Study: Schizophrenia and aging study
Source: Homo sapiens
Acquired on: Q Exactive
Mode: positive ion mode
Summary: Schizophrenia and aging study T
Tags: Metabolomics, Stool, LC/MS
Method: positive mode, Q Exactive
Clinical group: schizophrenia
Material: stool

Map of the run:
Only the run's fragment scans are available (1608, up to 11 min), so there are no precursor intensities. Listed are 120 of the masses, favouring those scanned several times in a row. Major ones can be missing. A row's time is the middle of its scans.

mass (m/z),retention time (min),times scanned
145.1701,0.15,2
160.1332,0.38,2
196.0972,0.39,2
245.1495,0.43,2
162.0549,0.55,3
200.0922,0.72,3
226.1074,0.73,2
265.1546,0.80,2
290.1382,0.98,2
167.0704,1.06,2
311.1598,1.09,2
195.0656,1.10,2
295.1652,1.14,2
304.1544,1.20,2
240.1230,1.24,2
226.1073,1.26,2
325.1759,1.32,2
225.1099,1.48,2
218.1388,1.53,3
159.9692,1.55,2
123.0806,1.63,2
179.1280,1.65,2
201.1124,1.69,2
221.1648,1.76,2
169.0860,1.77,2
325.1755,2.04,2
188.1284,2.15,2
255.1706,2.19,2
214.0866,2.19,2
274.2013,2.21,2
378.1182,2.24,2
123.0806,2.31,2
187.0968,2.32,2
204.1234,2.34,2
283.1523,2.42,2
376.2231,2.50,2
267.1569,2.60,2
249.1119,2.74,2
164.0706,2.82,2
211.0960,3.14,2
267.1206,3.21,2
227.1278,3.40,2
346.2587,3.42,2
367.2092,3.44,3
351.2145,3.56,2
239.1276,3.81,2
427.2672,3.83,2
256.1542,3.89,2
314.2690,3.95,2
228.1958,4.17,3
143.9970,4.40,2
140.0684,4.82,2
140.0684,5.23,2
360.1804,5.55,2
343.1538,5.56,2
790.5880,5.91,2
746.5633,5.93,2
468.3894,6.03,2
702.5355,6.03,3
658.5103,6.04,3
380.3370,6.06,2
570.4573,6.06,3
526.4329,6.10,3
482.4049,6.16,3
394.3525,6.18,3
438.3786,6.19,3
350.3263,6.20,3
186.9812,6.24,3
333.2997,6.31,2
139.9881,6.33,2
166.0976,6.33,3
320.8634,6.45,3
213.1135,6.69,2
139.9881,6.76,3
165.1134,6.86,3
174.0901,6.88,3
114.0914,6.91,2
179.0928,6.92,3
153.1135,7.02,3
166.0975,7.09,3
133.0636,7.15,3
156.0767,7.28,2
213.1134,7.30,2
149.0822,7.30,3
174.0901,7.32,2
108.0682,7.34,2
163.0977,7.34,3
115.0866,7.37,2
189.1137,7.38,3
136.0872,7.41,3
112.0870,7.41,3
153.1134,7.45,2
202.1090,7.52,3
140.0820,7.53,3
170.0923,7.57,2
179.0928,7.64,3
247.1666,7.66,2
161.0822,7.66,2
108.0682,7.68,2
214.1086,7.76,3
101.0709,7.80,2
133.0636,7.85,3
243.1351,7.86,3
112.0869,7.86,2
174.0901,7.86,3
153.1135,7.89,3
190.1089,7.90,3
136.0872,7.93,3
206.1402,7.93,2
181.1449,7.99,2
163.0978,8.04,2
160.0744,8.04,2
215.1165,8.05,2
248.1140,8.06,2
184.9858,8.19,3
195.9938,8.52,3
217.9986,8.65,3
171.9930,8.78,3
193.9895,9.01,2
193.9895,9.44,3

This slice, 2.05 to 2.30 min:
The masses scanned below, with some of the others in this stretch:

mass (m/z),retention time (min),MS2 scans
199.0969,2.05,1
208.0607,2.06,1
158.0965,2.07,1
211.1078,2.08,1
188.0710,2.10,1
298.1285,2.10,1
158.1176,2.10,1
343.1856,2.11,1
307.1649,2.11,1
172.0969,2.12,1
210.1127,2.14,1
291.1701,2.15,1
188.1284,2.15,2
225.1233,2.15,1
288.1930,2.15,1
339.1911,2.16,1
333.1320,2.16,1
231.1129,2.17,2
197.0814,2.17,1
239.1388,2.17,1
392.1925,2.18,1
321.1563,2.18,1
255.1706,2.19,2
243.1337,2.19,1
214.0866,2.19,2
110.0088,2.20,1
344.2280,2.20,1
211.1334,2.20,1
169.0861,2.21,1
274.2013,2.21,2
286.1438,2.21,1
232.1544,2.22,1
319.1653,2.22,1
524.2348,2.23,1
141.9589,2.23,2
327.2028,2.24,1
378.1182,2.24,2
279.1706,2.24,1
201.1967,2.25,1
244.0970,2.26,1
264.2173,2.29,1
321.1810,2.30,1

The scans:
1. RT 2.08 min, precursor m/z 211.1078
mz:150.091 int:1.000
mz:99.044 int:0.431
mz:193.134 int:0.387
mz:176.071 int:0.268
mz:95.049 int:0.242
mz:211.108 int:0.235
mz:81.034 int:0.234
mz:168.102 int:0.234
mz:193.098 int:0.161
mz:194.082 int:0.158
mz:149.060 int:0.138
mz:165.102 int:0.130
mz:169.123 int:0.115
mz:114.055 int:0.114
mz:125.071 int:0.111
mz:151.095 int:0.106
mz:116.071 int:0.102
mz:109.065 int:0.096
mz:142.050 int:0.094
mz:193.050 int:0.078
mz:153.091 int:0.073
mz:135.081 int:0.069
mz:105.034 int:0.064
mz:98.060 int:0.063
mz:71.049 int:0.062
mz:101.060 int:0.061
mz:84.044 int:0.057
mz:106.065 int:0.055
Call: Likely formula C10H14N2O3 ([M+H]+, ion C10H15N2O3+).
Assigned peaks:
  m/z 211.108 precursor
  m/z 194.082 C10H12NO3+
  m/z 193.098 C10H13N2O2+
  m/z 176.071 C10H10NO2+
  m/z 168.102 C9H14NO2+
  m/z 165.102 C9H13N2O+
  m/z 153.091 C9H13O2+
  m/z 150.091 C9H12NO+
  m/z 149.060 C9H9O2+
  m/z 142.050 C6H8NO3+
  m/z 135.081 C9H11O+
  m/z 125.071 C6H9N2O+
  m/z 116.071 C5H10NO2+
  m/z 114.055 C5H8NO2+
  m/z 109.065 C7H9O+
  m/z 106.065 C7H8N+
  m/z 105.034 C7H5O+
  m/z 101.060 C5H9O2+
  m/z 99.044 C5H7O2+
  m/z 98.060 C5H8NO+
  m/z 95.049 C6H7O+
  m/z 84.044 C4H6NO+
  m/z 81.034 C5H5O+
  m/z 71.049 C4H7O+

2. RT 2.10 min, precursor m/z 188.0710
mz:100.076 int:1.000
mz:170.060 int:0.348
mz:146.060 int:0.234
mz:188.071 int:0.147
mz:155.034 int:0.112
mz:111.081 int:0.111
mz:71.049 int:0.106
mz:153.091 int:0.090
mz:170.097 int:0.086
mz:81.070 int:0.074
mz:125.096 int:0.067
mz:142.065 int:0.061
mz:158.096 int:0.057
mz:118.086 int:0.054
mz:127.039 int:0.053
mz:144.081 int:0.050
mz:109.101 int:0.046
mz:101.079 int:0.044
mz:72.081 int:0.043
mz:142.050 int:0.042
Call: Ion formula C11H10NO2+; adduct and structure open. May be an in-source fragment.

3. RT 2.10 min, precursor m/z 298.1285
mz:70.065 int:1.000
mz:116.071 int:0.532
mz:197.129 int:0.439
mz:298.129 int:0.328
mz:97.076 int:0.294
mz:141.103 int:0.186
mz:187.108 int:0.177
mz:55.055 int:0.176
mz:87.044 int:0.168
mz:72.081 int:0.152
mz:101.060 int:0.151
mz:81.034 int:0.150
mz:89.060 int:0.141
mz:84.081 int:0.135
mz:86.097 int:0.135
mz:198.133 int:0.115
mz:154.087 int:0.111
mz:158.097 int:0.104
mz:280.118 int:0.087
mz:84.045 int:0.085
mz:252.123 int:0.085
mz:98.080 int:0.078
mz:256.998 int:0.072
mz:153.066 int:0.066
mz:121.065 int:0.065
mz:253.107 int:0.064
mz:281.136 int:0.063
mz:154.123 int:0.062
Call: Best ion formula, uncertain: C14H20NO6+.
Assigned peaks:
  m/z 298.129 precursor
  m/z 280.118 C14H18NO5+
  m/z 253.107 C13H17O5+
  m/z 252.123 C13H18NO4+
  m/z 158.097 C11H12N+
  m/z 154.123 C9H16NO+
  m/z 154.087 C8H12NO2+
  m/z 121.065 C8H9O+
  m/z 116.071 C5H10NO2+
  m/z 101.060 C5H9O2+
  m/z 89.060 C4H9O2+
  m/z 87.044 C4H7O2+
  m/z 86.097 C5H12N+
  m/z 84.081 C5H10N+
  m/z 84.045 C4H6NO+
  m/z 81.034 C5H5O+
  m/z 72.081 C4H10N+
  m/z 70.065 C4H8N+
  m/z 55.055 C4H7+

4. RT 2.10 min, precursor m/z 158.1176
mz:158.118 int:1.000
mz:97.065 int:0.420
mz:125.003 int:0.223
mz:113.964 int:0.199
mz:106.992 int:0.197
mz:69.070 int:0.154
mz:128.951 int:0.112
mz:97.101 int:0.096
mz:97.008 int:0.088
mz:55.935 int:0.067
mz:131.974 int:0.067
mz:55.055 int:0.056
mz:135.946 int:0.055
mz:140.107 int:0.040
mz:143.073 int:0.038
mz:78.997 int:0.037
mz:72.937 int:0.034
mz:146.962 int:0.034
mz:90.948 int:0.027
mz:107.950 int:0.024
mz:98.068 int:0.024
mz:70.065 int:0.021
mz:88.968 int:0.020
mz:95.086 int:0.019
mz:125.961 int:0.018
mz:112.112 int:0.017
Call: Ion formula C8H16NO2+; adduct and structure open.

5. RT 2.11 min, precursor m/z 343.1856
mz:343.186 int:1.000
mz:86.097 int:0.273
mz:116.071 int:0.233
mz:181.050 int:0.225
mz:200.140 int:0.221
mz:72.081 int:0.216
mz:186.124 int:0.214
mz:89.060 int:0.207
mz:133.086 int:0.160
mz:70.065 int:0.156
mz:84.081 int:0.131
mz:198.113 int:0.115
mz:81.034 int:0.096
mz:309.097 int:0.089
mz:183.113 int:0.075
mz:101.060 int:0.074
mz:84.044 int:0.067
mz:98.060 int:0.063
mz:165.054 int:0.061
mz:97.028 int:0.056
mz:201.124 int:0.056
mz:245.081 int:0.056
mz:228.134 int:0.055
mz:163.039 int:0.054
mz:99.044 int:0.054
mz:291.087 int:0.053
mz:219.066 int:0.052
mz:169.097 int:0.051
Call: Best ion formula, uncertain: C16H27N2O6+. This ion alone may not settle the call.
Assigned peaks:
  m/z 343.186 precursor
  m/z 201.124 C9H17N2O3+
  m/z 198.113 C10H16NO3+
  m/z 183.113 C9H15N2O2+
  m/z 181.050 C9H9O4+
  m/z 169.097 C8H13N2O2+
  m/z 165.054 C9H9O3+
  m/z 163.039 C9H7O3+
  m/z 133.086 C6H13O3+
  m/z 116.071 C5H10NO2+
  m/z 101.060 C5H9O2+
  m/z 99.044 C5H7O2+
  m/z 98.060 C5H8NO+
  m/z 97.028 C5H5O2+
  m/z 89.060 C4H9O2+
  m/z 86.097 C5H12N+
  m/z 84.081 C5H10N+
  m/z 84.044 C4H6NO+
  m/z 81.034 C5H5O+
  m/z 72.081 C4H10N+
  m/z 70.065 C4H8N+

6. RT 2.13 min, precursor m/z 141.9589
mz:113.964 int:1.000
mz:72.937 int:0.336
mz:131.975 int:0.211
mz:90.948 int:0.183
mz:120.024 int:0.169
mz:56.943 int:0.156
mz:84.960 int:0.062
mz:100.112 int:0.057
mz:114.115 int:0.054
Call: Reads as inorganic or metal-containing ion.

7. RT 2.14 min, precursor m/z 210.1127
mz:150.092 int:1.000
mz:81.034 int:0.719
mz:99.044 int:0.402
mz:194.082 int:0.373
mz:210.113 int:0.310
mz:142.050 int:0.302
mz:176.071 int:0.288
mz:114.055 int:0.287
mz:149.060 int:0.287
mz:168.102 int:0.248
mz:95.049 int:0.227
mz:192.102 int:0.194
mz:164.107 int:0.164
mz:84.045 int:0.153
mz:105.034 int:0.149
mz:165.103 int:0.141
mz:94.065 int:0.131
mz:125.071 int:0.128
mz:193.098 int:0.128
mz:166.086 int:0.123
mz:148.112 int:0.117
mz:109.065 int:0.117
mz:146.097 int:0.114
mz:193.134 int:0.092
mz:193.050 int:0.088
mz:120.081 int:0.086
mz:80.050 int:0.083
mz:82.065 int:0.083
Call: Ion formula C11H16NO3+; adduct and structure open. A better scan would help confirm this.
Assigned peaks:
  m/z 210.113 precursor
  m/z 194.082 C10H12NO3+
  m/z 192.102 C11H14NO2+
  m/z 176.071 C10H10NO2+
  m/z 168.102 C9H14NO2+
  m/z 166.086 C9H12NO2+
  m/z 164.107 C10H14NO+
  m/z 150.092 C9H12NO+
  m/z 149.060 C9H9O2+
  m/z 148.112 C10H14N+
  m/z 146.097 C10H12N+
  m/z 142.050 C6H8NO3+
  m/z 120.081 C8H10N+
  m/z 114.055 C5H8NO2+
  m/z 109.065 C7H9O+
  m/z 105.034 C7H5O+
  m/z 99.044 C5H7O2+
  m/z 95.049 C6H7O+
  m/z 94.065 C6H8N+
  m/z 84.045 C4H6NO+
  m/z 82.065 C5H8N+
  m/z 81.034 C5H5O+
  m/z 80.050 C5H6N+

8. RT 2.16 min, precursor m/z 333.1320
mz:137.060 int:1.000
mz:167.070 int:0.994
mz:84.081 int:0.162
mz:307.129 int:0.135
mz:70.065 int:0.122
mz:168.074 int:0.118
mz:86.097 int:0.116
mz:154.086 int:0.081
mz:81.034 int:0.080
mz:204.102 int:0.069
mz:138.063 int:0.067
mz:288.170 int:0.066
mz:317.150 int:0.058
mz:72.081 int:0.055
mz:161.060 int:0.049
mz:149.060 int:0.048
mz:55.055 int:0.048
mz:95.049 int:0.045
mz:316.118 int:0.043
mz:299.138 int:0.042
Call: Possibly a dimer of the ion at 167.070. Low-mass fragments fit 154.086 C8H12NO2+, 86.097 C5H12N+, 84.081 C5H10N+, 81.034 C5H5O+, 72.081 C4H10N+, 70.065 C4H8N+. Commonly read as 84.081 (lysine or pipecolate immonium), though other structures fit.

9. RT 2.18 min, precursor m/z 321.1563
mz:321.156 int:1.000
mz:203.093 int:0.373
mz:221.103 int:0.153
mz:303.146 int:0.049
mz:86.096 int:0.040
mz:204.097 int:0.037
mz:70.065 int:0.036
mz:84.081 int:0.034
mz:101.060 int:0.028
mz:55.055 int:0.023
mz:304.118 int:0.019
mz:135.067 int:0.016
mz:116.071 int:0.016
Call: Precursor loses H2O to 303.146. Ranked ion formulas (unconfirmed): C15H21N4O4+ 0.76. If right, neutral C15H20N4O4, [M+H]+. Under C15H21N4O4+: assigned product ions: 303.146 C15H19N4O3+, 221.103 C10H13N4O2+, 203.093 C10H11N4O+, 135.067 C6H7N4+, 116.071 C5H10NO2+, 101.060 C5H9O2+, 86.096 C5H12N+, 84.081 C5H10N+, 70.065 C4H8N+, 55.055 C4H7+.

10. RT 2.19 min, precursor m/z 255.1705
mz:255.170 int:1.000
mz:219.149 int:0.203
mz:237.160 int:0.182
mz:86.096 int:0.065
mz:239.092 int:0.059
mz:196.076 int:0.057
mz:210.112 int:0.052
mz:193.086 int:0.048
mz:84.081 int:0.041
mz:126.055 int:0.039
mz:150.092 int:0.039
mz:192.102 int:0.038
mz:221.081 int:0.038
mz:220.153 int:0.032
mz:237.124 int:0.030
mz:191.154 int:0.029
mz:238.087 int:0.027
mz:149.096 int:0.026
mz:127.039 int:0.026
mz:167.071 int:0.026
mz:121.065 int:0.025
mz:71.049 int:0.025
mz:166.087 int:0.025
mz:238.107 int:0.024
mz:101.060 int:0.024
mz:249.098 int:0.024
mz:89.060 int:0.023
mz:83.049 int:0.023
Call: Best ion formula, uncertain: C13H23N2O3+. A better scan would help confirm this.
Assigned peaks:
  m/z 255.170 precursor
  m/z 237.160 C13H21N2O2+
  m/z 219.149 C13H19N2O+
  m/z 210.112 C11H16NO3+
  m/z 192.102 C11H14NO2+
  m/z 191.154 C12H19N2+
  m/z 167.071 C9H11O3+
  m/z 166.087 C9H12NO2+
  m/z 150.092 C9H12NO+
  m/z 149.096 C10H13O+
  m/z 127.039 C6H7O3+
  m/z 126.055 C6H8NO2+
  m/z 121.065 C8H9O+
  m/z 101.060 C5H9O2+
  m/z 86.096 C5H12N+
  m/z 84.081 C5H10N+
  m/z 83.049 C5H7O+
  m/z 71.049 C4H7O+

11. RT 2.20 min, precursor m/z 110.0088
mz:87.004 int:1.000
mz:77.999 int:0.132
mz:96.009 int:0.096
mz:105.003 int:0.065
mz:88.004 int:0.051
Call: Likely magnesium adduct ion: MgC3H4NO2+.

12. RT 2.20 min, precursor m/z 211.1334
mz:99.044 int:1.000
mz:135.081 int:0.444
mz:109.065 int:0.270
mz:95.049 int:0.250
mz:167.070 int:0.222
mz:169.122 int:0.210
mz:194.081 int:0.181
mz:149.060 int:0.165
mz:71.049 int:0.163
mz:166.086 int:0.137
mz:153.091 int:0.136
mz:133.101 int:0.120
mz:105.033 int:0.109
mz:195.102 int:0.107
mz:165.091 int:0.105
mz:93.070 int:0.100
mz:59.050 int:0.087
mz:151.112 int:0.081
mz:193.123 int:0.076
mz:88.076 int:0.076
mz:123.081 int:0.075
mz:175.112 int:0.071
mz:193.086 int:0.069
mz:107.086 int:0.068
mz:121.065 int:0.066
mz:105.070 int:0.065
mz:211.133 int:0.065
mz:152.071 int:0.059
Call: Likely formula C12H18O3 ([M+H]+, ion C12H19O3+).
Assigned peaks:
  m/z 211.133 precursor
  m/z 195.102 C11H15O3+
  m/z 193.123 C12H17O2+
  m/z 175.112 C12H15O+
  m/z 169.122 C10H17O2+
  m/z 167.070 C9H11O3+
  m/z 165.091 C10H13O2+
  m/z 153.091 C9H13O2+
  m/z 151.112 C10H15O+
  m/z 149.060 C9H9O2+
  m/z 135.081 C9H11O+
  m/z 133.101 C10H13+
  m/z 123.081 C8H11O+
  m/z 121.065 C8H9O+
  m/z 109.065 C7H9O+
  m/z 107.086 C8H11+
  m/z 105.070 C8H9+
  m/z 105.033 C7H5O+
  m/z 99.044 C5H7O2+
  m/z 95.049 C6H7O+
  m/z 93.070 C7H9+
  m/z 71.049 C4H7O+
  m/z 59.050 C3H7O+

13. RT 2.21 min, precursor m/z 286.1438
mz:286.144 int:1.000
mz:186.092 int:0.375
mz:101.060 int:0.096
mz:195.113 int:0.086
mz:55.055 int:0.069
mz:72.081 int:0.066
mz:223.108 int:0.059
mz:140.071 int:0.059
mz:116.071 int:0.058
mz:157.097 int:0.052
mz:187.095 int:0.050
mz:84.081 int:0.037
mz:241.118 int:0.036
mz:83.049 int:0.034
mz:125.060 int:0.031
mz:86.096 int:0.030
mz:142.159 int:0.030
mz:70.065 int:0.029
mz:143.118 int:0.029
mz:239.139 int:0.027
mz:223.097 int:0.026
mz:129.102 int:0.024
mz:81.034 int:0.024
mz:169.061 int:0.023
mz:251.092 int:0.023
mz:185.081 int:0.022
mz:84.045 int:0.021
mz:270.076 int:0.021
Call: Likely formula C17H19NO3 ([M+H]+, ion C17H20NO3+).
Assigned peaks:
  m/z 286.144 precursor
  m/z 186.092 C12H12NO+
  m/z 140.071 C7H10NO2+
  m/z 125.060 C7H9O2+
  m/z 116.071 C5H10NO2+
  m/z 101.060 C5H9O2+
  m/z 86.096 C5H12N+
  m/z 84.081 C5H10N+
  m/z 84.045 C4H6NO+
  m/z 83.049 C5H7O+
  m/z 81.034 C5H5O+
  m/z 72.081 C4H10N+
  m/z 70.065 C4H8N+
  m/z 55.055 C4H7+

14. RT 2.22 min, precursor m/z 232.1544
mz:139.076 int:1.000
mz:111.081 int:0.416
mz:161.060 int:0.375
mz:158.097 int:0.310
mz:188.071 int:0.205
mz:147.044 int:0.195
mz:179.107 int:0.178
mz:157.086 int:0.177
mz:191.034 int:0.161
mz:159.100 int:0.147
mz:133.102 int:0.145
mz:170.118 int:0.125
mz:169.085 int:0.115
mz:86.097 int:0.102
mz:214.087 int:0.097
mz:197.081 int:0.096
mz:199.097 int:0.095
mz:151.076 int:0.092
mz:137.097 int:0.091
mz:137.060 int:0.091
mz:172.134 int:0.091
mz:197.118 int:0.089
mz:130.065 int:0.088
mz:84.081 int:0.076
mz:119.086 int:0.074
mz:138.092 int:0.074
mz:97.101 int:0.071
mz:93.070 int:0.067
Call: Likely formula C11H18O4 ([M+NH4]+, ion C11H22NO4+).
Assigned peaks:
  m/z 197.118 C11H17O3+
  m/z 179.107 C11H15O2+
  m/z 172.134 C9H18NO2+
  m/z 170.118 C9H16NO2+
  m/z 169.085 C9H13O3+
  m/z 157.086 C8H13O3+
  m/z 151.076 C9H11O2+
  m/z 139.076 C8H11O2+
  m/z 137.097 C9H13O+
  m/z 137.060 C8H9O2+
  m/z 133.102 C10H13+
  m/z 119.086 C9H11+
  m/z 111.081 C7H11O+
  m/z 97.101 C7H13+
  m/z 93.070 C7H9+

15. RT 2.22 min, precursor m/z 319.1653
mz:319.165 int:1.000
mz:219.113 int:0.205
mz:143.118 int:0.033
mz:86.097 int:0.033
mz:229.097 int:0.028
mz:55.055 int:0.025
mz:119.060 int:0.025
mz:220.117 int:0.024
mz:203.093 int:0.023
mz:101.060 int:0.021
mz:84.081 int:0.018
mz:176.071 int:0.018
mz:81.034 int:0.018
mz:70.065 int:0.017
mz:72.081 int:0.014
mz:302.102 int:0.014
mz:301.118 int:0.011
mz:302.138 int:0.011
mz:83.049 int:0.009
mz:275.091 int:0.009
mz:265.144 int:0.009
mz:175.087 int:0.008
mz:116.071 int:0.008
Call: Best ion formula, uncertain: C17H23N2O4+.
Chance of each structure for C17H23N2O4 [M]+:
  O=C(O)CCCCn1c[n+](CCCCC(=O)O)c2ccccc21 (in silico) (15%)
  other (85%)
Assigned peaks:
  m/z 319.165 precursor
  m/z 302.138 C17H20NO4+
  m/z 265.144 C15H21O4+
  m/z 229.097 C13H13N2O2+
  m/z 219.113 C12H15N2O2+
  m/z 176.071 C10H10NO2+
  m/z 175.087 C10H11N2O+
  m/z 143.118 C7H15N2O+
  m/z 119.060 C7H7N2+
  m/z 116.071 C5H10NO2+
  m/z 101.060 C5H9O2+
  m/z 86.097 C5H12N+
  m/z 84.081 C5H10N+
  m/z 83.049 C5H7O+
  m/z 81.034 C5H5O+
  m/z 72.081 C4H10N+
  m/z 70.065 C4H8N+
  m/z 55.055 C4H7+

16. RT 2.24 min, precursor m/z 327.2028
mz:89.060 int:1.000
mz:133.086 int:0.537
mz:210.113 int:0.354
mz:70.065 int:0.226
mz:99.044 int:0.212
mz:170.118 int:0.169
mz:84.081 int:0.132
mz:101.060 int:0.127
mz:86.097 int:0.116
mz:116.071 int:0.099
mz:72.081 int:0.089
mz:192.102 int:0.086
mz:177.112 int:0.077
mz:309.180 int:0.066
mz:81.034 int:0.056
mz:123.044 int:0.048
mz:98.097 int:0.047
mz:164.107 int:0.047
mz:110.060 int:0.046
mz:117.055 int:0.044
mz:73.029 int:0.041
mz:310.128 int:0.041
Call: Ranked ion formulas (unconfirmed): C15H27N4O4+ 0.50. If right, neutral C15H26N4O4, [M+H]+. Under C15H27N4O4+: peaks explained: 210.113 C11H16NO3+, 192.102 C11H14NO2+, 170.118 C9H16NO2+, 164.107 C10H14NO+, 123.044 C7H7O2+, 117.055 C5H9O3+, 116.071 C5H10NO2+, 110.060 C6H8NO+, 101.060 C5H9O2+, 99.044 C5H7O2+, 98.097 C6H12N+, 86.097 C5H12N+, 84.081 C5H10N+, 81.034 C5H5O+, 73.029 C3H5O2+, 72.081 C4H10N+, 70.065 C4H8N+.

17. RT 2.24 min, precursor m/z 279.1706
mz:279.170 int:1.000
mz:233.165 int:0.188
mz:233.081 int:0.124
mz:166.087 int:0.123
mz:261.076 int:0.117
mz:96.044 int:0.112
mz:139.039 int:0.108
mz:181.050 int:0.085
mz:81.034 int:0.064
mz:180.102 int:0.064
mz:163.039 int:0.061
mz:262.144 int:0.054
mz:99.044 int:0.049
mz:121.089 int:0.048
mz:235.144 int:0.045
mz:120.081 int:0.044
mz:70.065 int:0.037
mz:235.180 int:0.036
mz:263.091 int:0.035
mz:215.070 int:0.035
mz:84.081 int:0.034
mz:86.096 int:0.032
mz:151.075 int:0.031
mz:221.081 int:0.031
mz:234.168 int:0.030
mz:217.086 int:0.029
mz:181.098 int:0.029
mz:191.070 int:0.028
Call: Best ion formula, uncertain: C15H23N2O3+.
Assigned peaks:
  m/z 279.170 precursor
  m/z 262.144 C15H20NO3+
  m/z 235.180 C14H23N2O+
  m/z 235.144 C13H19N2O2+
  m/z 233.165 C14H21N2O+
  m/z 191.070 C11H11O3+
  m/z 181.098 C9H13N2O2+
  m/z 180.102 C10H14NO2+
  m/z 166.087 C9H12NO2+
  m/z 163.039 C9H7O3+
  m/z 151.075 C9H11O2+
  m/z 139.039 C7H7O3+
  m/z 121.089 C8H11N+•
  m/z 120.081 C8H10N+
  m/z 99.044 C5H7O2+
  m/z 96.044 C5H6NO+
  m/z 86.096 C5H12N+
  m/z 84.081 C5H10N+
  m/z 81.034 C5H5O+
  m/z 70.065 C4H8N+

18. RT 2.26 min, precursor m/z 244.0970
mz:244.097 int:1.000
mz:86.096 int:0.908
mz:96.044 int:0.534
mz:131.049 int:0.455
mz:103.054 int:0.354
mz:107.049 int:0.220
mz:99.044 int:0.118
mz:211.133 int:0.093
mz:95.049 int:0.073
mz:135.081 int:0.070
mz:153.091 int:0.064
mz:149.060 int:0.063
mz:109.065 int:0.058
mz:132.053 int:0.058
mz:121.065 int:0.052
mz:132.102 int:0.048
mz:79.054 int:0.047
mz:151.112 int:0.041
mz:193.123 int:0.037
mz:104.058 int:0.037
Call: Best ion formula, uncertain: C14H14NO3+.
Chance of each structure for C14H14NO3 [M]+:
  2-(3-hydroxypyridin-1-ium-1-yl)-3-phenylpropanoate, O=C(O)C(Cc1ccccc1)[n+]1cccc(O)c1 (38%)
  other (62%)
Assigned peaks:
  m/z 244.097 precursor
  m/z 149.060 C9H9O2+
  m/z 135.081 C9H11O+
  m/z 131.049 C9H7O+
  m/z 121.065 C8H9O+
  m/z 109.065 C7H9O+
  m/z 107.049 C7H7O+
  m/z 103.054 C8H7+
  m/z 99.044 C5H7O2+
  m/z 96.044 C5H6NO+
  m/z 95.049 C6H7O+
  m/z 79.054 C6H7+

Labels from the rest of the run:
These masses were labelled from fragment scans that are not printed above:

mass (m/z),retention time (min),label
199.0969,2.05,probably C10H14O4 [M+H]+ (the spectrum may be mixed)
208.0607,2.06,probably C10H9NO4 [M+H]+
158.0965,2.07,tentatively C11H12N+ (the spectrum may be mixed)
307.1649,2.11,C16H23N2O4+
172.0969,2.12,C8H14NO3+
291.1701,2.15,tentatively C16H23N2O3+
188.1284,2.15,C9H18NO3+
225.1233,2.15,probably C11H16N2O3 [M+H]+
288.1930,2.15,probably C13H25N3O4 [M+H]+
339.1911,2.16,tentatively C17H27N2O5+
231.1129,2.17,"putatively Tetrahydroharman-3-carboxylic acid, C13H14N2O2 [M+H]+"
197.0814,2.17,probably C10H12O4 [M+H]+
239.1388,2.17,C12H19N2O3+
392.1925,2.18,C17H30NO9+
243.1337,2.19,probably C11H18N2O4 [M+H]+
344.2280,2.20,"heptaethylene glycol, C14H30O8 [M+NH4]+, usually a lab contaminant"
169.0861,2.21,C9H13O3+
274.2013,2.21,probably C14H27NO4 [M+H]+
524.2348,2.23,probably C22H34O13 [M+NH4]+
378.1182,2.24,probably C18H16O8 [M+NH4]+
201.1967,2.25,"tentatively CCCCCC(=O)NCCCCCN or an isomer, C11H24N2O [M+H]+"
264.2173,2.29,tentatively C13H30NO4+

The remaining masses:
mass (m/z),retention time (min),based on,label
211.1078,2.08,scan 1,probably C10H14N2O3 [M+H]+
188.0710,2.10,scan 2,probably C11H10NO2+
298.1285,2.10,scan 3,tentatively C14H20NO6+
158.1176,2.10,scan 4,probably C8H16NO2+
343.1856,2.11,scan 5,tentatively C16H27N2O6+
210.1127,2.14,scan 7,probably C11H16NO3+
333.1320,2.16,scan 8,unknown
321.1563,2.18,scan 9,unknown
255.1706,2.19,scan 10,tentatively C13H23N2O3+
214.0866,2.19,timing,probably [M+H-NH3]+ of the molecule that gives 231.1129 (putatively Tetrahydroharman-3-carboxylic acid)
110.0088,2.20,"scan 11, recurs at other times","probably a magnesium adduct ion (perhaps background, or a peak's tail)"
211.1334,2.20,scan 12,probably C12H18O3 [M+H]+
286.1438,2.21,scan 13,probably C17H19NO3 [M+H]+
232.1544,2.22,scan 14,probably C11H18O4 [M+NH4]+
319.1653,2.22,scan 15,tentatively C17H23N2O4+
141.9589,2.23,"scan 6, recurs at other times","probably an inorganic or metal-containing ion (perhaps background, or a peak's tail)"
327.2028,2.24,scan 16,unknown
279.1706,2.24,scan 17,tentatively C15H23N2O3+
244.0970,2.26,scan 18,tentatively C14H14NO3+
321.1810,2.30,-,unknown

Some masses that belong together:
- At 2.17 min, 2 masses probably come from one molecule, putatively Tetrahydroharman-3-carboxylic acid (C13H14N2O2): 231.1129 [M+H]+ and 214.0866 [M+H-NH3]+.